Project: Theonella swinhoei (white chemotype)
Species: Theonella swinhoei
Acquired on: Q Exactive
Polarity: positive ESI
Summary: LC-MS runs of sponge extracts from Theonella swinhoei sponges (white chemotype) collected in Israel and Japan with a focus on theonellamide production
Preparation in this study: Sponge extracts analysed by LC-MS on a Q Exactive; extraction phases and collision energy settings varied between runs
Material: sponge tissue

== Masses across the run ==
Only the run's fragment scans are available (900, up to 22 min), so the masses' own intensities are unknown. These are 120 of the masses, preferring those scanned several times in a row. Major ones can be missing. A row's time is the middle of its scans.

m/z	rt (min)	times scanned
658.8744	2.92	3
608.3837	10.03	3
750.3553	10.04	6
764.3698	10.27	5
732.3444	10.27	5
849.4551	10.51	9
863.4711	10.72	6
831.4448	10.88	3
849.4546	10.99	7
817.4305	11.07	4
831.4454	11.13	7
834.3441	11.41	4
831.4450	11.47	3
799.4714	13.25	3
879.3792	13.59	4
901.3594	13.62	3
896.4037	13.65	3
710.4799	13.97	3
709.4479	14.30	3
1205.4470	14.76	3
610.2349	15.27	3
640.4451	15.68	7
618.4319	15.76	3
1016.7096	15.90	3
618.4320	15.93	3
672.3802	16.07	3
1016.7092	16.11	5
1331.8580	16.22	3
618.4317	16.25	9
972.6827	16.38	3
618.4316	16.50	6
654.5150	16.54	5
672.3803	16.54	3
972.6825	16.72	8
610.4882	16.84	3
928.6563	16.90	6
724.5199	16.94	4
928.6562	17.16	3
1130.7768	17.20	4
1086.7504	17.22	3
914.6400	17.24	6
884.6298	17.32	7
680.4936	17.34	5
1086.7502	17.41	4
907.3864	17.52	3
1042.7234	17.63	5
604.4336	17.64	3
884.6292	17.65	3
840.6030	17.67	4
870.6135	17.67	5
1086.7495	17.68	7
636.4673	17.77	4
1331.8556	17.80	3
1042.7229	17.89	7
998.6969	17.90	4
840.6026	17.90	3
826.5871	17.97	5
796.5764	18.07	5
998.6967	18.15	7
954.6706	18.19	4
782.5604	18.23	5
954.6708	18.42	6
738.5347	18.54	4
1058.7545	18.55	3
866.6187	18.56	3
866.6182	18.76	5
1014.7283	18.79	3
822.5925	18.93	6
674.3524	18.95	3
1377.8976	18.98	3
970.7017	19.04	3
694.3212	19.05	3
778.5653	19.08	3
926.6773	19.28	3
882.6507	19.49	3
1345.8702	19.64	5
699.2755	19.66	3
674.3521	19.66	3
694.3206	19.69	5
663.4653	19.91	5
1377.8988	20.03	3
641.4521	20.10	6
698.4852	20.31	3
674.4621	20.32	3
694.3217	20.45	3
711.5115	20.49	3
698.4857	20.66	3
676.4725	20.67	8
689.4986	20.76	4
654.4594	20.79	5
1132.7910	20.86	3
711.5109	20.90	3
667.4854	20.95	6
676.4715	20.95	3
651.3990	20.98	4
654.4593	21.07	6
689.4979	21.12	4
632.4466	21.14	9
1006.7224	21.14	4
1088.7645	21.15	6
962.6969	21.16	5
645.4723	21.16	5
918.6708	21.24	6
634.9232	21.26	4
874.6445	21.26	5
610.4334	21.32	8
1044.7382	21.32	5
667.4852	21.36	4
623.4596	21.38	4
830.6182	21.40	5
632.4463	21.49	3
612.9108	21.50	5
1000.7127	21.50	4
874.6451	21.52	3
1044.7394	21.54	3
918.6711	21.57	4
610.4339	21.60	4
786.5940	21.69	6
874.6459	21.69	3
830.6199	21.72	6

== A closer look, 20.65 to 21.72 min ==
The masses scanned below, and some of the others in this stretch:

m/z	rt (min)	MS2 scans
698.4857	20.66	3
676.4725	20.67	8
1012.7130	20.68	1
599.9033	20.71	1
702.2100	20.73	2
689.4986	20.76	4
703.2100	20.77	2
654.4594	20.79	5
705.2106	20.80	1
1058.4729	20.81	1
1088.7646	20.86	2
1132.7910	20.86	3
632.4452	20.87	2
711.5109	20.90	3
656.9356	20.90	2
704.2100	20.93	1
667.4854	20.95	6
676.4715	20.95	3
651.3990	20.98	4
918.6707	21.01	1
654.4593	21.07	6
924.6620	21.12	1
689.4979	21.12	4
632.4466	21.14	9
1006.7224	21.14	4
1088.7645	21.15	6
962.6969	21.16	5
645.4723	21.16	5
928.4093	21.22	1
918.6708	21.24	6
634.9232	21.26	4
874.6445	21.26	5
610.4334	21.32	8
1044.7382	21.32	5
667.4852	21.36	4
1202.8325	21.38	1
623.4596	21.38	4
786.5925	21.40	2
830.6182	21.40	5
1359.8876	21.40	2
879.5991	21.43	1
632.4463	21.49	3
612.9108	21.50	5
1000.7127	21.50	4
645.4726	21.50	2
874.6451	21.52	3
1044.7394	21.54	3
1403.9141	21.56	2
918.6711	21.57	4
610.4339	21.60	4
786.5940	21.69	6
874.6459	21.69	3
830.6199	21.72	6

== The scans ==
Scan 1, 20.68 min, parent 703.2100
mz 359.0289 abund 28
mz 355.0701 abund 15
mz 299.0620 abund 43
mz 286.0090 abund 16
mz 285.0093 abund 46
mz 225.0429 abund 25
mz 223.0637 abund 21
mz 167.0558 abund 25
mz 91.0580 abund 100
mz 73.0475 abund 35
Likely siloxane background ion.

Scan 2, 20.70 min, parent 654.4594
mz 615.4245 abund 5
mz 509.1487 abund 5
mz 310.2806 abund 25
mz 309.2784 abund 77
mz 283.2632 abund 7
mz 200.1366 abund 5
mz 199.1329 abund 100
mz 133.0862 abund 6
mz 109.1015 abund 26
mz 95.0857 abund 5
Fragments with one fitting formula: 133.0862 C6H13O3+, 109.1015 C8H13+.

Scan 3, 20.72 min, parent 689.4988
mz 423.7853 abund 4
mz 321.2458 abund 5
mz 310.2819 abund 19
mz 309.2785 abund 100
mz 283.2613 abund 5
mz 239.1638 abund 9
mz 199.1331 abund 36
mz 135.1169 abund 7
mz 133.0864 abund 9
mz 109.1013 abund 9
Fragments with one fitting formula: 135.1169 C10H15+, 133.0864 C6H13O3+, 109.1013 C8H13+.

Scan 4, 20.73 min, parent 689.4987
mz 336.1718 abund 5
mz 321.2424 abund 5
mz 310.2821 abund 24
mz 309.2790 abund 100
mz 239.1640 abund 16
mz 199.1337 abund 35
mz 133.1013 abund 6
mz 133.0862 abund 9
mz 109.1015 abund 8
Fragments with one fitting formula: 133.1013 C10H13+, 109.1015 C8H13+.

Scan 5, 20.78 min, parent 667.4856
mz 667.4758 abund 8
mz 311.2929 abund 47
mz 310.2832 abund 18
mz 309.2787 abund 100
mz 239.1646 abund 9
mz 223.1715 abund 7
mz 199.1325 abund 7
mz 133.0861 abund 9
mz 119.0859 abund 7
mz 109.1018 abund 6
Fragments with one fitting formula: 119.0859 C9H11+, 109.1018 C8H13+.

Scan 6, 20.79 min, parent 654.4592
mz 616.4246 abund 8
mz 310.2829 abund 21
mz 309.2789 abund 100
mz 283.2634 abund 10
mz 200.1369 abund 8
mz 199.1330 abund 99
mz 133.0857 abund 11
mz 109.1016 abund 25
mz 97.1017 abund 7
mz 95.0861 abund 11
Fragments with one fitting formula: 109.1016 C8H13+, 97.1017 C7H13+, 95.0861 C7H11+.

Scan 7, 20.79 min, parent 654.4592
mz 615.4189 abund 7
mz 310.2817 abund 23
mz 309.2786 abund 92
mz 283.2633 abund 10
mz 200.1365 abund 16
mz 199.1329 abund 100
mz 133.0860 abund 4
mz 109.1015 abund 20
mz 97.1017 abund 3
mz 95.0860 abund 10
Fragments with one fitting formula: 109.1015 C8H13+, 95.0860 C7H11+.

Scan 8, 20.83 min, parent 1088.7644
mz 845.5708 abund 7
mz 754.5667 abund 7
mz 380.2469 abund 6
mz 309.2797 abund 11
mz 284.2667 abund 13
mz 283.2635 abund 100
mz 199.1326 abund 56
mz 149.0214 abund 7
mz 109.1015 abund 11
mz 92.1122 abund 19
Fragments with one fitting formula: 109.1015 C8H13+.

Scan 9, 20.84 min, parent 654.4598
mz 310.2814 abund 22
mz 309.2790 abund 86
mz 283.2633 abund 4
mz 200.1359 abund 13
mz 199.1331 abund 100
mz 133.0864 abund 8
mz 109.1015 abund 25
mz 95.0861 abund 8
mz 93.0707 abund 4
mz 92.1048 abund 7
Fragments with one fitting formula: 133.0864 C6H13O3+, 109.1015 C8H13+, 95.0861 C7H11+. Ranked ion formulas (unconfirmed): C36H64NO9+, score 0.09.

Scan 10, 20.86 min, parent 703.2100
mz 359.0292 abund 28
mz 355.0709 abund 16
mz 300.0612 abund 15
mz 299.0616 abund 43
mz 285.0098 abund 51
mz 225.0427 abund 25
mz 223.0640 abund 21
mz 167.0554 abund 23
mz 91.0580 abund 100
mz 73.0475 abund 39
Likely siloxane background ion.

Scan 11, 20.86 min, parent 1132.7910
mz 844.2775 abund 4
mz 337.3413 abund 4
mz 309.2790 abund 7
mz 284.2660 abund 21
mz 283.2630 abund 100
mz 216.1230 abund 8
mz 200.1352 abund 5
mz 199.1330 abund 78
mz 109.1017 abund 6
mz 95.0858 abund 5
Fragments with one fitting formula: 109.1017 C8H13+, 95.0858 C7H11+.

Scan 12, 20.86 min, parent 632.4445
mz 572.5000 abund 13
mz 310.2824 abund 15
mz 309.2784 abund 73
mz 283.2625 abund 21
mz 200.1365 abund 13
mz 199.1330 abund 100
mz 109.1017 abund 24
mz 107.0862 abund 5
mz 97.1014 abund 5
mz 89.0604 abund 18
Fragments with one fitting formula: 109.1017 C8H13+, 107.0862 C8H11+, 97.1014 C7H13+, 89.0604 C4H9O2+. Commonly read as 89.0604 (polyethylene glycol unit), though other structures fit.

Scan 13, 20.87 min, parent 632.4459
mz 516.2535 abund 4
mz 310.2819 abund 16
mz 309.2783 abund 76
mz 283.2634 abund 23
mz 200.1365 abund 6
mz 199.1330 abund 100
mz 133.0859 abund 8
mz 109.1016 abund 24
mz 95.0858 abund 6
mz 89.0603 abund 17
Fragments with one fitting formula: 109.1016 C8H13+, 95.0858 C7H11+, 89.0603 C4H9O2+. Commonly read as 89.0603 (polyethylene glycol unit), though other structures fit.

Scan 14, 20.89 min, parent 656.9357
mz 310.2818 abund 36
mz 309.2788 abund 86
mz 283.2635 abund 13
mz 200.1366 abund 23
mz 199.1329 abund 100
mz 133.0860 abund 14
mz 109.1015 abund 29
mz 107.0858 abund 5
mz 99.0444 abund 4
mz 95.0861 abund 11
Fragments with one fitting formula: 109.1015 C8H13+, 107.0858 C8H11+, 95.0861 C7H11+.

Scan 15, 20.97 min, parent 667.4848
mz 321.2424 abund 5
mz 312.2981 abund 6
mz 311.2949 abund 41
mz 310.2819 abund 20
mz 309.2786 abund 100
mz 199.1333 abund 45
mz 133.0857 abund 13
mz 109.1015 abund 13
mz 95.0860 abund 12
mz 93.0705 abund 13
Fragments with one fitting formula: 109.1015 C8H13+, 95.0860 C7H11+, 93.0705 C7H9+.

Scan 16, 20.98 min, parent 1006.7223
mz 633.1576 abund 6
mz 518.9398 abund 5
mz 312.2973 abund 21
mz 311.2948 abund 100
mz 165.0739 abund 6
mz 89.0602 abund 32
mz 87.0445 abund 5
C50H104NO18+; most likely C50H100O18 as [M+NH4]+. No structure assigned.
Peaks: 87.0445 = C4H7O2+; 89.0602 = C4H9O2+; 311.2948 = C20H39O2+
Chance of each structure for C50H100O18 [M+NH4]+: CCCCCCCCCCCCCCCCCC(=O)OCCOCCOCCOCCOCCOCCOCCOCCOCCOCCOCCOCCOCCOCCOCCOCCO (in silico) (21%); other (79%)

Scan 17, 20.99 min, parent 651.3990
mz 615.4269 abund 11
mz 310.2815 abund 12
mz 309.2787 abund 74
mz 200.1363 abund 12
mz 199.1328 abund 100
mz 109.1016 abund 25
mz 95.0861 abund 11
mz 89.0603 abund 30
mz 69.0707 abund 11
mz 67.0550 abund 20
C35H61ClNaO7+; most likely C35H61ClO7 as [M+Na]+. No structure assigned. A better scan would help confirm this.
Peaks: 67.0550 = C5H7+; 69.0707 = C5H9+; 95.0861 = C7H11+; 109.1016 = C8H13+; 199.1328 = C11H19O3+; 615.4269 = C35H60NaO7+ (loss of HCl)
Chance of each structure for C35H61ClO7 [M+Na]+: CCC(CCC(C)C1CCC2C3CC(Cl)C4(O)CC(OC5OC(CO)C(O)C(O)C5O)CCC4(C)C3CCC12C)C(C)C (33%); other (67%)

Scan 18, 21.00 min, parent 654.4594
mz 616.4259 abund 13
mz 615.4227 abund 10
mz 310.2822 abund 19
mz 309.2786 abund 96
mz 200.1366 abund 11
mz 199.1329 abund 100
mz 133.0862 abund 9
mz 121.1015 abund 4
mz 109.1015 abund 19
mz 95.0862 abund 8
Fragments with one fitting formula: 109.1015 C8H13+, 95.0862 C7H11+.

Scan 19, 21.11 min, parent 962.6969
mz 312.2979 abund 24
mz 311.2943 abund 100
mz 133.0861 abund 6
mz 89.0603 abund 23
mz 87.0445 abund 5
C48H100NO17+; most likely C48H96O17 as [M+NH4]+. No structure assigned.

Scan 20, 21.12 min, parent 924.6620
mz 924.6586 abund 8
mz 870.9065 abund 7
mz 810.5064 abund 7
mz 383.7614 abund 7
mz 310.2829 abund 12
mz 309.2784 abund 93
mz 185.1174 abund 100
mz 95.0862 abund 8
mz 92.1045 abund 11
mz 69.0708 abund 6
Ion formula probably C48H94NO15+.

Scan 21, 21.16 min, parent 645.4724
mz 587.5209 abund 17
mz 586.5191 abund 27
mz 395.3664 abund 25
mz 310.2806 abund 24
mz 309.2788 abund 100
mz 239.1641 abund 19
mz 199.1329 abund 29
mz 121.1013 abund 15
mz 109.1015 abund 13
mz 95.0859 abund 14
Fragments with one fitting formula: 121.1013 C9H13+, 109.1015 C8H13+, 95.0859 C7H11+.

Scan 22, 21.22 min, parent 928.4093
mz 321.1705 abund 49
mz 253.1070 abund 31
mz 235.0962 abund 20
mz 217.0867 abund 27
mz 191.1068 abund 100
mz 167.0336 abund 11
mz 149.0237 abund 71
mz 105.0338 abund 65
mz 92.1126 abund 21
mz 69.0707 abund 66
Fragments with one fitting formula: 69.0707 C5H9+.

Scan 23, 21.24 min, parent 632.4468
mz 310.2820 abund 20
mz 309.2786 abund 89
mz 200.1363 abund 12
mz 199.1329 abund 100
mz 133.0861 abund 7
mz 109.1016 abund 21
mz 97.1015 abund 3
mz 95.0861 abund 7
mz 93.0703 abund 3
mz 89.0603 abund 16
Fragments with one fitting formula: 109.1016 C8H13+, 95.0861 C7H11+, 89.0603 C4H9O2+. Commonly read as 89.0603 (polyethylene glycol unit), though other structures fit.

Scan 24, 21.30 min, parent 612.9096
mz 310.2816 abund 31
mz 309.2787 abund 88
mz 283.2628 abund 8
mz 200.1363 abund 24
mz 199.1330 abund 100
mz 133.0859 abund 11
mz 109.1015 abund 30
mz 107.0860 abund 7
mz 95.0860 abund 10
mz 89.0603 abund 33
Fragments with one fitting formula: 109.1015 C8H13+, 107.0860 C8H11+, 95.0860 C7H11+, 89.0603 C4H9O2+. Commonly read as 89.0603 (polyethylene glycol unit), though other structures fit.

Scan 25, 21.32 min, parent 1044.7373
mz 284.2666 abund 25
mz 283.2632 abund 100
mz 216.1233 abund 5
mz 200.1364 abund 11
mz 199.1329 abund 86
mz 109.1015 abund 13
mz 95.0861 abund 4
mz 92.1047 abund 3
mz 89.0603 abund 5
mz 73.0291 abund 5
Fragments with one fitting formula: 109.1015 C8H13+, 73.0291 C3H5O2+.

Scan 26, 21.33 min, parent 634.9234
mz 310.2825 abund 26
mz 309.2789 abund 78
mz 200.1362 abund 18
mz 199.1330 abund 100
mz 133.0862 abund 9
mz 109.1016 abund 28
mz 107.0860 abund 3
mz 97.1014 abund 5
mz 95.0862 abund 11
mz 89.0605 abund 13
Fragments with one fitting formula: 109.1016 C8H13+, 97.1014 C7H13+, 95.0862 C7H11+, 89.0605 C4H9O2+.

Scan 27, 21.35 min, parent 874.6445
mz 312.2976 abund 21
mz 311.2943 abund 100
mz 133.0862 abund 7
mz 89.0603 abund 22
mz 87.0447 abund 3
C44H92NO15+; most likely C44H88O15 as [M+NH4]+. No structure assigned.
Peaks: 89.0603 = C4H9O2+; 133.0862 = C6H13O3+; 311.2943 = C20H39O2+
Chance of each structure for C44H88O15 [M+NH4]+: CCCCCCCCCCCCCCCCCC(=O)OCCOCCOCCOCCOCCOCCOCCOCCOCCOCCOCCOCCOCCO (in silico) (22%); other (78%)

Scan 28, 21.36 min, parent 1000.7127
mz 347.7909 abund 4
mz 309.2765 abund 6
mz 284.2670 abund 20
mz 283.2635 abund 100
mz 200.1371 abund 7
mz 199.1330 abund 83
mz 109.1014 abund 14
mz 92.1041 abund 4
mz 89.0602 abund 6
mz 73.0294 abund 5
Fragments with one fitting formula: 109.1014 C8H13+, 89.0602 C4H9O2+.

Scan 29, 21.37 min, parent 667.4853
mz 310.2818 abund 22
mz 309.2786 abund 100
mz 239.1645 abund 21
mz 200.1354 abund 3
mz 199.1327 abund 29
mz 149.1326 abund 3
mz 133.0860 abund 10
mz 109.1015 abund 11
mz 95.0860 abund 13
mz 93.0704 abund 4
Fragments with one fitting formula: 109.1015 C8H13+, 95.0860 C7H11+.

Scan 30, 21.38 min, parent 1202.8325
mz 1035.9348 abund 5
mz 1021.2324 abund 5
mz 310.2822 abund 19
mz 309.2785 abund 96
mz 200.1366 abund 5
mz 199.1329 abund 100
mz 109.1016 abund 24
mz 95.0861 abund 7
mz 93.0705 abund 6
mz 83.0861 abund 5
Fragments with one fitting formula: 109.1016 C8H13+, 95.0861 C7H11+, 93.0705 C7H9+, 83.0861 C6H11+.

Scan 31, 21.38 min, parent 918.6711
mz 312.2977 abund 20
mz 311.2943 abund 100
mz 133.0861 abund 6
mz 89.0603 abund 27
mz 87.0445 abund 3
Ion formula probably C46H96NO16+.

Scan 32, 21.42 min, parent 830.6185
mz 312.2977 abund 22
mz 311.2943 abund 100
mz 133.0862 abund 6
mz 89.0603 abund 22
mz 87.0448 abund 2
Likely CCCCCCCCCCCCCCCCCC(=O)OCCOCCOCCOCCOCCOCCOCCOCCOCCOCCOCCOCCO or a close isomer (C42H84O14, [M+NH4]+).
Peaks: 89.0603 = C4H9O2+; 133.0862 = C6H13O3+; 311.2943 = C20H39O2+

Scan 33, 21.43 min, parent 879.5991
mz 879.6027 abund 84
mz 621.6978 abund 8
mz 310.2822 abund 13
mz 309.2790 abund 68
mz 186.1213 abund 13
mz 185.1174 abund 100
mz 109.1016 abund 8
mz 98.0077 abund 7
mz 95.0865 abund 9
C44H88NaO15+; most likely C44H88O15 as [M+Na]+. No structure assigned. Another ion of the same compound would help confirm this.
Peaks: 95.0865 = C7H11+; 109.1016 = C8H13+; 185.1174 = C10H17O3+; 879.6027 = C44H88NaO15+ precursor

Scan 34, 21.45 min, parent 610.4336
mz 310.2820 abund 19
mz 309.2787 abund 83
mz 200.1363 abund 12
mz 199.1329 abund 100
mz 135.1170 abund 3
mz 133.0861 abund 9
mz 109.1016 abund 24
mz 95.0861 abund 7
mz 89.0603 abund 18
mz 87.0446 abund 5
Fragments with one fitting formula: 109.1016 C8H13+, 95.0861 C7H11+, 89.0603 C4H9O2+. Commonly read as 89.0603 (polyethylene glycol unit), though other structures fit. Ranked ion formulas (unconfirmed): C34H60NO8+, score 0.10.

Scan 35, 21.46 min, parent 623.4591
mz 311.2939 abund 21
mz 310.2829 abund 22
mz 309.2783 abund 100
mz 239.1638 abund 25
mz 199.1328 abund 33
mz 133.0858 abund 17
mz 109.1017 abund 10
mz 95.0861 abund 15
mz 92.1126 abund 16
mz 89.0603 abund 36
Fragments with one fitting formula: 109.1017 C8H13+, 95.0861 C7H11+, 89.0603 C4H9O2+. Commonly read as 89.0603 (polyethylene glycol unit), though other structures fit.

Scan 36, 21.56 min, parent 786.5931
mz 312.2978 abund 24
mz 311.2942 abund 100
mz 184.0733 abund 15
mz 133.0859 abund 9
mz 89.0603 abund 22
The ion is C40H84NO13+.

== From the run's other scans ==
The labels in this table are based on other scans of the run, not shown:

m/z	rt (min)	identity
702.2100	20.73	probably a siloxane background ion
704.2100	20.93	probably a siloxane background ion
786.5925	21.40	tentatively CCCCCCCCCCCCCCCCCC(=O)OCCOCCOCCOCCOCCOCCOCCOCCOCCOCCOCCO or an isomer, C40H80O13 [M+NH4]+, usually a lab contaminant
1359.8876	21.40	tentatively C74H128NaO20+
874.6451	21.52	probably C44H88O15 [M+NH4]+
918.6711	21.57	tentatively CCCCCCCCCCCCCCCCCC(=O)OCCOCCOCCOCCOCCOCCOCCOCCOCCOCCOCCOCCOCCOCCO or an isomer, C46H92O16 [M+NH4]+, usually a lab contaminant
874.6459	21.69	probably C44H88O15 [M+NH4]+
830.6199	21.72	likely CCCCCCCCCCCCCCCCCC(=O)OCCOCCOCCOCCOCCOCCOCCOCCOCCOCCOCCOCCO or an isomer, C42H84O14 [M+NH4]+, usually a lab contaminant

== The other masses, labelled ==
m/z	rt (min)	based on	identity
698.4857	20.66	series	likely an ethoxylated polymer, in a series 44.026 Da apart in neutral mass
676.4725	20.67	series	likely an ethoxylated polymer, in a series 44.026 Da apart in neutral mass
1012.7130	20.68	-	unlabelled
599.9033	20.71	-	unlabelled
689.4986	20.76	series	likely an ethoxylated polymer, in a series 44.026 Da apart in neutral mass
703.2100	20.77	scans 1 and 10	probably a siloxane background ion
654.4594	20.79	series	likely an ethoxylated polymer, in a series 44.026 Da apart in neutral mass
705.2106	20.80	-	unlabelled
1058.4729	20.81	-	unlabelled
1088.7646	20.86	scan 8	unlabelled
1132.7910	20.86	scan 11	unlabelled
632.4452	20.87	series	likely an ethoxylated polymer, in a series 44.026 Da apart in neutral mass
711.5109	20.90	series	likely an ethoxylated polymer, in a series 44.026 Da apart in neutral mass
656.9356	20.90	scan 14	unlabelled
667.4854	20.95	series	likely an ethoxylated polymer, in a series 44.026 Da apart in neutral mass
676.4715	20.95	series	likely an ethoxylated polymer, in a series 44.026 Da apart in neutral mass
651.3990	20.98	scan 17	probably C35H61ClO7 [M+Na]+
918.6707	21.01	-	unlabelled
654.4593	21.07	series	likely an ethoxylated polymer, in a series 44.026 Da apart in neutral mass
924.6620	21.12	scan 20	tentatively C48H94NO15+
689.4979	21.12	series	likely an ethoxylated polymer, in a series 44.026 Da apart in neutral mass
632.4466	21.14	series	likely an ethoxylated polymer, in a series 44.026 Da apart in neutral mass
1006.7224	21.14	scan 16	probably C50H100O18 [M+NH4]+
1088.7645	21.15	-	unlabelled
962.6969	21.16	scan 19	probably C48H96O17 [M+NH4]+
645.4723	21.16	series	likely an ethoxylated polymer, in a series 44.026 Da apart in neutral mass
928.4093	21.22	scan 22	unlabelled
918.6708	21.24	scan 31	tentatively C46H96NO16+
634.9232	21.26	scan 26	unlabelled
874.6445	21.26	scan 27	probably C44H88O15 [M+NH4]+
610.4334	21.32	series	likely an ethoxylated polymer, in a series 44.026 Da apart in neutral mass
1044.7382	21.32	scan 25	unlabelled
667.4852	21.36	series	likely an ethoxylated polymer, in a series 44.026 Da apart in neutral mass
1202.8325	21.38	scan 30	unlabelled
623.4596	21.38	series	likely an ethoxylated polymer, in a series 44.026 Da apart in neutral mass
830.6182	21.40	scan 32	likely CCCCCCCCCCCCCCCCCC(=O)OCCOCCOCCOCCOCCOCCOCCOCCOCCOCCOCCOCCO or an isomer, C42H84O14 [M+NH4]+, usually a lab contaminant
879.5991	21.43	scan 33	probably C44H88O15 [M+Na]+
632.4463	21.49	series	likely an ethoxylated polymer, in a series 44.026 Da apart in neutral mass
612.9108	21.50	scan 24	unlabelled
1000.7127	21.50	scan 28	unlabelled
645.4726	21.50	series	likely an ethoxylated polymer, in a series 44.026 Da apart in neutral mass
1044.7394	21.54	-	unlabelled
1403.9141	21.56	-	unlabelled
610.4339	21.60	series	likely an ethoxylated polymer, in a series 44.026 Da apart in neutral mass
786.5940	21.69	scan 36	probably C40H84NO13+